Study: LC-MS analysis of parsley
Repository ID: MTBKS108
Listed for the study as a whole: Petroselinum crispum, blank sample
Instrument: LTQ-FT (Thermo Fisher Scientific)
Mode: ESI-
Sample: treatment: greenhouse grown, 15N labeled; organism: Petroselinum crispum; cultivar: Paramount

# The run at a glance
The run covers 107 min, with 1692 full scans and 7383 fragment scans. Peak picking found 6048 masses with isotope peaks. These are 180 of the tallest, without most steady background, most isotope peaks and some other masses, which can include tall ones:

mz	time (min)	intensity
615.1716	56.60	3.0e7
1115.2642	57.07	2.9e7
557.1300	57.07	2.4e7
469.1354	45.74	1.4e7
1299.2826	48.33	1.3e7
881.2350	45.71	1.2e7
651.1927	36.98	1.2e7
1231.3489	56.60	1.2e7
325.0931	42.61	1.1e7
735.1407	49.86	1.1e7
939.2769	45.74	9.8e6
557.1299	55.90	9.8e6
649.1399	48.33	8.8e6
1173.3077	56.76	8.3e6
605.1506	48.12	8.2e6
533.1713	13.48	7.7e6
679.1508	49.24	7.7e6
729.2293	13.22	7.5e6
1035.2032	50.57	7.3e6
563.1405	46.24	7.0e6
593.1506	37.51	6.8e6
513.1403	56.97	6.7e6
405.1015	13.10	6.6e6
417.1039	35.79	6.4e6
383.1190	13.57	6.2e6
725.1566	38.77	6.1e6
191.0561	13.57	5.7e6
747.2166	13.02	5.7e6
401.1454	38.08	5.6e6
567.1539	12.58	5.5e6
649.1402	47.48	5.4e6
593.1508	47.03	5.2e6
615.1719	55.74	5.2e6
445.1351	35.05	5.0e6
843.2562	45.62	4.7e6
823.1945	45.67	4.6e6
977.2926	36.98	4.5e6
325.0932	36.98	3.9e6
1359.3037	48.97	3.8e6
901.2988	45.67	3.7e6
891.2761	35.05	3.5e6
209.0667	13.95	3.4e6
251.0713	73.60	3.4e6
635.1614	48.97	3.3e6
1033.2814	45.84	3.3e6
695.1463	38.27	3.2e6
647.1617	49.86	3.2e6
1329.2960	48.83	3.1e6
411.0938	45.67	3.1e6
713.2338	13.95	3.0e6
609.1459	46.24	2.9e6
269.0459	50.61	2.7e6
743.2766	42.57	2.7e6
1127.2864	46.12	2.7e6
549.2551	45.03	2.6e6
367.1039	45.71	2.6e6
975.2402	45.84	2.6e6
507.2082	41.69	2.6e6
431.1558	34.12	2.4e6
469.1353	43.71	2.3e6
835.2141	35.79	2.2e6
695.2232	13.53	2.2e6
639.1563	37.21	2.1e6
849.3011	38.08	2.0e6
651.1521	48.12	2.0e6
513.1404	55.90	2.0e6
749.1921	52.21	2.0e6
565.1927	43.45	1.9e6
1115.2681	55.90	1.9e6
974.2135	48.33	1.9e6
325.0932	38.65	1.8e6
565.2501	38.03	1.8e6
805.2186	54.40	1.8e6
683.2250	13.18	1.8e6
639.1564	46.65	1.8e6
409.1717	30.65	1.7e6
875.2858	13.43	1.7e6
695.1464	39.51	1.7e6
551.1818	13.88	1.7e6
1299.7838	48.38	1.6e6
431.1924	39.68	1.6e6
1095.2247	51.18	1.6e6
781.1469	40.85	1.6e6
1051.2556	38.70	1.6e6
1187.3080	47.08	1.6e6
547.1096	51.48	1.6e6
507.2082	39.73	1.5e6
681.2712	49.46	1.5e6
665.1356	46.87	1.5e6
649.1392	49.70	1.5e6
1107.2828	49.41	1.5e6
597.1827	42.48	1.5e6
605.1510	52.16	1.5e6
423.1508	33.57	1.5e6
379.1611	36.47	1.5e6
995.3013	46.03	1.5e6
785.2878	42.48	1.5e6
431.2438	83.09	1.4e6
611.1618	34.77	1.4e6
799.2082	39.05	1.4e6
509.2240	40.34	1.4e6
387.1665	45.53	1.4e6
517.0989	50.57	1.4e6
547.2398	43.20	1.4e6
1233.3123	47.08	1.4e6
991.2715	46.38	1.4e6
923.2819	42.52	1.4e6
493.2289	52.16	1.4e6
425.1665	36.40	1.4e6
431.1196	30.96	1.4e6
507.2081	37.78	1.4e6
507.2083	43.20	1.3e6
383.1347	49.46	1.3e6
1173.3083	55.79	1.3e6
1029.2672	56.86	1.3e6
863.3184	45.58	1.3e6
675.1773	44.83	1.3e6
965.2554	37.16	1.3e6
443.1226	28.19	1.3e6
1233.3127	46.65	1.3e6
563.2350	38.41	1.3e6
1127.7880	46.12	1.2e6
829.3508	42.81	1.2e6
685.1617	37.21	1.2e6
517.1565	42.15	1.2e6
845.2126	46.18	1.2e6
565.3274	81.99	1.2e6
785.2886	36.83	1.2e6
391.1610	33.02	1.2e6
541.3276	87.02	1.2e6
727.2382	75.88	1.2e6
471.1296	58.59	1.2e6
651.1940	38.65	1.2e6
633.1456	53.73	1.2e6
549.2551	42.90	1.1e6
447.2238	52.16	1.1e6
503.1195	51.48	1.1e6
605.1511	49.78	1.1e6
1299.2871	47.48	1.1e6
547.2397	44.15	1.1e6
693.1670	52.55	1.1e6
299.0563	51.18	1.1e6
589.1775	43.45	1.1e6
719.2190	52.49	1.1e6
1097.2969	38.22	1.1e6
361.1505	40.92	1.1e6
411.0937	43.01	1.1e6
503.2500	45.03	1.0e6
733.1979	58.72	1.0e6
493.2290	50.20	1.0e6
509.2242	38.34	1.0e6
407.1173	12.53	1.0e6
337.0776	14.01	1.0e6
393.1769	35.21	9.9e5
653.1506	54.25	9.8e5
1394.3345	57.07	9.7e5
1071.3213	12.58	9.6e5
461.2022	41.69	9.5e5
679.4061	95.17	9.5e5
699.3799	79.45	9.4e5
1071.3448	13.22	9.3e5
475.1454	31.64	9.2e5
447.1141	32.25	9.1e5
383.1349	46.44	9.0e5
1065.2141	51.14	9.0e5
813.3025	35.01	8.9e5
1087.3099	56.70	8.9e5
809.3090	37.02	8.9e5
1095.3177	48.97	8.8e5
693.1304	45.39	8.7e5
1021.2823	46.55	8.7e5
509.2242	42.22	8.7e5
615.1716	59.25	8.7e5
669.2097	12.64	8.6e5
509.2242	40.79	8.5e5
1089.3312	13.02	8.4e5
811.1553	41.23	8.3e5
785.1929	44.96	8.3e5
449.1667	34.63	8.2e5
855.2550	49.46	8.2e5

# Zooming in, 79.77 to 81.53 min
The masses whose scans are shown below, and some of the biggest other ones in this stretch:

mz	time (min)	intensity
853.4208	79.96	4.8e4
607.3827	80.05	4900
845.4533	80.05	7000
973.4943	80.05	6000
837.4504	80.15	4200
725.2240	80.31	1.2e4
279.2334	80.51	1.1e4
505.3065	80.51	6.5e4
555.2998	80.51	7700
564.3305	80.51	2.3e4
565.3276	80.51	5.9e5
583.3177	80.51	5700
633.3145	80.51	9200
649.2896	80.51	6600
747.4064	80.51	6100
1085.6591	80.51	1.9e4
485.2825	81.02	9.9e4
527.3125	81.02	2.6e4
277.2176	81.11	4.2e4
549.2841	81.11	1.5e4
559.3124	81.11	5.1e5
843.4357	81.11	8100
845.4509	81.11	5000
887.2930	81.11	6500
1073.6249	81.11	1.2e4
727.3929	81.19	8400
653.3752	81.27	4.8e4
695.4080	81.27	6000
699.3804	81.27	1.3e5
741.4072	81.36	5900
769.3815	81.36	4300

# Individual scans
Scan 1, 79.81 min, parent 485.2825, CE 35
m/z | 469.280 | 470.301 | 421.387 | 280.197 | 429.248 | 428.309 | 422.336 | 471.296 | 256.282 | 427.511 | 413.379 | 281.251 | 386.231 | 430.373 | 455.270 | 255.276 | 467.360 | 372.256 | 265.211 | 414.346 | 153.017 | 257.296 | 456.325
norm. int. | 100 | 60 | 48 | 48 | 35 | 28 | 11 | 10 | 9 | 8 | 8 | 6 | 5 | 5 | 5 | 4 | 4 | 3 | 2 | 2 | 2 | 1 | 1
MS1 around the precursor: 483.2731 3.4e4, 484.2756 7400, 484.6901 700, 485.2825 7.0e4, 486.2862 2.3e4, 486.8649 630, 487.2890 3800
Best ion formula, uncertain: C29H42O4P-. A better scan would help confirm this. Much of the strong signal is not assigned to this ion.

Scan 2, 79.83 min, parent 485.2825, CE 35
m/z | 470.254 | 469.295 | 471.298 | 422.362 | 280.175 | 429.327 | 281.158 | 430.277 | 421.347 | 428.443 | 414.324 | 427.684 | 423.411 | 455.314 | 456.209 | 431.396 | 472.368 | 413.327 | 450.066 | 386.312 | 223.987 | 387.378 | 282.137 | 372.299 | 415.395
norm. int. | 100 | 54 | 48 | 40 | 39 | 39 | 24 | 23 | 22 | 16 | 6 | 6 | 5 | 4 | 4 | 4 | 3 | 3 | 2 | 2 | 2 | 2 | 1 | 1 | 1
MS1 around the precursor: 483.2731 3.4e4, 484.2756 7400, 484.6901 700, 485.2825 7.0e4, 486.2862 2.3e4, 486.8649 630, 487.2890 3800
Best ion formula, uncertain: C29H42O4P-. A better scan would help confirm this. Much of the strong signal is not assigned to this ion.

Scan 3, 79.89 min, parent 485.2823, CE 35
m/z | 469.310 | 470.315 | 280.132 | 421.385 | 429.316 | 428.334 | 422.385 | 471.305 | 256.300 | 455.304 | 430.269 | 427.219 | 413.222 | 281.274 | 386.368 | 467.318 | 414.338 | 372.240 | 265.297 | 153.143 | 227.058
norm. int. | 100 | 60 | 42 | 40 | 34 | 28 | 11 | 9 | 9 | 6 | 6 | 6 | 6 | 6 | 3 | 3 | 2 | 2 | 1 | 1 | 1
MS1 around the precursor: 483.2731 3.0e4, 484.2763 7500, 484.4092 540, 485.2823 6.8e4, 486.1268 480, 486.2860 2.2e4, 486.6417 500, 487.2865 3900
Best ion formula, uncertain: C29H42O4P-. A better scan would help confirm this. Much of the strong signal is not assigned to this ion.

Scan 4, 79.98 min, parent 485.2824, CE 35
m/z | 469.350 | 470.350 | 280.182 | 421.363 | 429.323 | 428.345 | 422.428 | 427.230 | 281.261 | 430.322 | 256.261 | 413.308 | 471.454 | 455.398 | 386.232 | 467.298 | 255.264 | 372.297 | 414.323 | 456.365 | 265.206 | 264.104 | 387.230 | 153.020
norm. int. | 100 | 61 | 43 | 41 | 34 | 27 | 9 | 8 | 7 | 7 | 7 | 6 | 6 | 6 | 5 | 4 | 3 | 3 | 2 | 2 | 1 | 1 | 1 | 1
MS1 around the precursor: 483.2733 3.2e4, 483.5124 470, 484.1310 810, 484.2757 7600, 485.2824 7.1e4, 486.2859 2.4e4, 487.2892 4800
Best ion formula, uncertain: C29H42O4P-. A better scan would help confirm this. Much of the strong signal is not assigned to this ion.

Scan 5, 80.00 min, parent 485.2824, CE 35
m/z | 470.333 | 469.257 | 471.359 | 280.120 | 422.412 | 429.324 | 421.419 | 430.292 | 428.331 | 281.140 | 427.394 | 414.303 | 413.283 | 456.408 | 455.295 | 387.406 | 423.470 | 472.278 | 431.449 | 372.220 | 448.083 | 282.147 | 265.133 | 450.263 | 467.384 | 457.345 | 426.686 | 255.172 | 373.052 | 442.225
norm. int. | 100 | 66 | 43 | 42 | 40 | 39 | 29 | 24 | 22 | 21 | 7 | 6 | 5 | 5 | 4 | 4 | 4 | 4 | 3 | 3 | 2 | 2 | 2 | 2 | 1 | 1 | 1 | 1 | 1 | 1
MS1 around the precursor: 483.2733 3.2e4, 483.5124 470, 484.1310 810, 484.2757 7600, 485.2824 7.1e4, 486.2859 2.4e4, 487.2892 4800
Best ion formula, uncertain: C29H42O4P-. A better scan would help confirm this. Much of the strong signal is not assigned to this ion.

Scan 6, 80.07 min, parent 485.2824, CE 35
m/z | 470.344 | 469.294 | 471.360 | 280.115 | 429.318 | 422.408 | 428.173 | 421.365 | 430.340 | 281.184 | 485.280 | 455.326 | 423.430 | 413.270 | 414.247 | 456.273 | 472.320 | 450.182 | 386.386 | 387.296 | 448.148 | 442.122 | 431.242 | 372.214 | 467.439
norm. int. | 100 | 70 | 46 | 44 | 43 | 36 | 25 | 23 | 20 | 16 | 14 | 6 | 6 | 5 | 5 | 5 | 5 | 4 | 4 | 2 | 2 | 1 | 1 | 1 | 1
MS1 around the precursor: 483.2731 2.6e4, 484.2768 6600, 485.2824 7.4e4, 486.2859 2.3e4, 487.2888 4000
Best ion formula, uncertain: C29H42O4P-. A better scan would help confirm this. Much of the strong signal is not assigned to this ion.

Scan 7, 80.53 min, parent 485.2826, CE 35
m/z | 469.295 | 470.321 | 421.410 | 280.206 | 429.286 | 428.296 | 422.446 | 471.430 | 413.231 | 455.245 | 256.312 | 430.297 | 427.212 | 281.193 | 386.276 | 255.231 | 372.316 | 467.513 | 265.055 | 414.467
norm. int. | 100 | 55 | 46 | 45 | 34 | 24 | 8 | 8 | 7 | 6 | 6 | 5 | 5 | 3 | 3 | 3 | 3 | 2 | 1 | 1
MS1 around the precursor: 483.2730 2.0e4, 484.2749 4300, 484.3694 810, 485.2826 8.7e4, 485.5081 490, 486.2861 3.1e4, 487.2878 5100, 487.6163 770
Best ion formula, uncertain: C29H42O4P-. Much of the strong signal is not assigned to this ion.

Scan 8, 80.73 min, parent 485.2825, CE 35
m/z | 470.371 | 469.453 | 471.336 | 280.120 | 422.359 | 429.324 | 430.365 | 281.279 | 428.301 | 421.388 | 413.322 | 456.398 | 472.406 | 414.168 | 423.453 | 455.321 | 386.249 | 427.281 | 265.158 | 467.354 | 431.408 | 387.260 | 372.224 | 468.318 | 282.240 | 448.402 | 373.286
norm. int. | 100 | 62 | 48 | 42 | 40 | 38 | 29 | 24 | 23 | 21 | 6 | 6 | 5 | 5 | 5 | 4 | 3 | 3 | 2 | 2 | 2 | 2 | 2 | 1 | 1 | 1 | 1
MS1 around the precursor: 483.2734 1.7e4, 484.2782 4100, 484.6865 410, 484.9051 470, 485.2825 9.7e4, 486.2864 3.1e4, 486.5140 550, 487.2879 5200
Best ion formula, uncertain: C29H42O4P-. Much of the strong signal is not assigned to this ion.

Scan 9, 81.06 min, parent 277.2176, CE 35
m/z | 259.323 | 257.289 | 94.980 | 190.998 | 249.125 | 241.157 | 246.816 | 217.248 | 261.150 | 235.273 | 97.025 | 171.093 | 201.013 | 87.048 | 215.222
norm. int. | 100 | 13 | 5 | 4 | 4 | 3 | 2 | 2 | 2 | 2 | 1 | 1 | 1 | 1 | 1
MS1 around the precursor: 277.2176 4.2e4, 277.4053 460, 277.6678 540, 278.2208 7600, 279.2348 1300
Best ion formula, uncertain: C18H29O2-. A better scan would help confirm this. Much of the strong signal is not assigned to this ion.

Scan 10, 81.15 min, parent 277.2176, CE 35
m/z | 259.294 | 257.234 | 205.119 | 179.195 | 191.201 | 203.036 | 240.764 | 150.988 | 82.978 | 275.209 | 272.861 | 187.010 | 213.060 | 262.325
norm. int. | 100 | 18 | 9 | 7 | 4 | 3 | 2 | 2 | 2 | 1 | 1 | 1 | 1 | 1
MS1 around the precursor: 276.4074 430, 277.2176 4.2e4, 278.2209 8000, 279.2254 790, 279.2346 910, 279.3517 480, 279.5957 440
Ion formula C18H29O2-; adduct and structure open. A better scan would help confirm this. Much of the strong signal is not assigned to this ion.

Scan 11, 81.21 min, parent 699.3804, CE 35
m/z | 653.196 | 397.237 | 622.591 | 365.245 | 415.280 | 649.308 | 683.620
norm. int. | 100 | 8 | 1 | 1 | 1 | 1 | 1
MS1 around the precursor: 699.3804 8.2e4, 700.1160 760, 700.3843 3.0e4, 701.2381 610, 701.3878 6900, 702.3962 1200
Best ion formula, uncertain: C32H59O16-. This ion alone may not settle the call. Much of the strong signal is not assigned to this ion.

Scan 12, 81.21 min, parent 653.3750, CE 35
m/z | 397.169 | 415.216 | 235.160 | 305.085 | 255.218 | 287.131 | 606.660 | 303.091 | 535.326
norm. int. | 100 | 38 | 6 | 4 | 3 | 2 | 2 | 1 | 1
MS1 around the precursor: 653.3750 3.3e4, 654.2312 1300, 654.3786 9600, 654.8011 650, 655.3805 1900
Best ion formula, uncertain: C31H57O14-. A better scan would help confirm this.

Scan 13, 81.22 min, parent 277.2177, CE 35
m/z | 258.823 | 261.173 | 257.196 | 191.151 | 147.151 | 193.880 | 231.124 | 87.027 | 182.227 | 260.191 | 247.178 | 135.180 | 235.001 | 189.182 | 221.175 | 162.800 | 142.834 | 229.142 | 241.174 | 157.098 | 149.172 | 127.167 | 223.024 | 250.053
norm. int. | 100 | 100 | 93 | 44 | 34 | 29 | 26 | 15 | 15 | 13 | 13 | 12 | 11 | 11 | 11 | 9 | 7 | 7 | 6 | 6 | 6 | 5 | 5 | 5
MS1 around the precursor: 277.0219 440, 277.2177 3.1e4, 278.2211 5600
Best ion formula, uncertain: C18H29O2-. A better scan would help confirm this. Much of the strong signal is not assigned to this ion.

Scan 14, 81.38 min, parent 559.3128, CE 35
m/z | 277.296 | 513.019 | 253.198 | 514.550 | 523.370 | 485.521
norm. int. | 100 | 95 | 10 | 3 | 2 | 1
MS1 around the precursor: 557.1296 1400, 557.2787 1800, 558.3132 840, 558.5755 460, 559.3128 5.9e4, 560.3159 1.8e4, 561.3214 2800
Best ion formula, uncertain: C28H47O11-. A better scan would help confirm this. Much of the strong signal is not assigned to this ion.

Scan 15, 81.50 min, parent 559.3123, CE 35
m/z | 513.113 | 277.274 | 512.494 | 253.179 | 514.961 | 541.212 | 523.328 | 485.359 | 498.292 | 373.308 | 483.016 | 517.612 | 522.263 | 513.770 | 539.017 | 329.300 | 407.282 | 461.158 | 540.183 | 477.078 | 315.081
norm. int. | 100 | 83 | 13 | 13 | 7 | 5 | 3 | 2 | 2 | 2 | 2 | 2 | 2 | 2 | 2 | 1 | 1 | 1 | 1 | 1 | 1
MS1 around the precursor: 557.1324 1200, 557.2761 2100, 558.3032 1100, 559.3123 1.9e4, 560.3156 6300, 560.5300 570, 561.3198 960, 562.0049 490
Best ion formula, uncertain: C28H47O11-. A better scan would help confirm this. Much of the strong signal is not assigned to this ion.

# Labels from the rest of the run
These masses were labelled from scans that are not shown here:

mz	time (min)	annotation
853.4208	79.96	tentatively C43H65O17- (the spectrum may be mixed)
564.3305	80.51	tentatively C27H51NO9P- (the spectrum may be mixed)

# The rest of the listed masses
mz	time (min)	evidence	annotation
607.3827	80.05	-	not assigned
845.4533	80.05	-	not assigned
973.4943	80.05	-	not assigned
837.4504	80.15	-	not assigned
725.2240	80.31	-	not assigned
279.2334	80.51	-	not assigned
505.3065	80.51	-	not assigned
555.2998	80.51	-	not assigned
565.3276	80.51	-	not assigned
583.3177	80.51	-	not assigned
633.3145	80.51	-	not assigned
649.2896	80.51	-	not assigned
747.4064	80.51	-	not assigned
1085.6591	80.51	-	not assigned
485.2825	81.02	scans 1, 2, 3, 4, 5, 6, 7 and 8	tentatively C29H42O4P- (the spectrum may be mixed)
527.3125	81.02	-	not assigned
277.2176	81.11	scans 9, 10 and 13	tentatively C18H29O2- (the spectrum may be mixed)
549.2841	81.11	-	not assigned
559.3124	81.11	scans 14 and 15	tentatively C28H47O11- (the spectrum may be mixed)
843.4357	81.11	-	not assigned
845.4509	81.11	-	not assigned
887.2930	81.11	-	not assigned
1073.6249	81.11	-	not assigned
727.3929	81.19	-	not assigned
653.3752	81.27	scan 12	tentatively C31H57O14-
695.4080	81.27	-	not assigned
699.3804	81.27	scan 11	tentatively C32H59O16- (the spectrum may be mixed)
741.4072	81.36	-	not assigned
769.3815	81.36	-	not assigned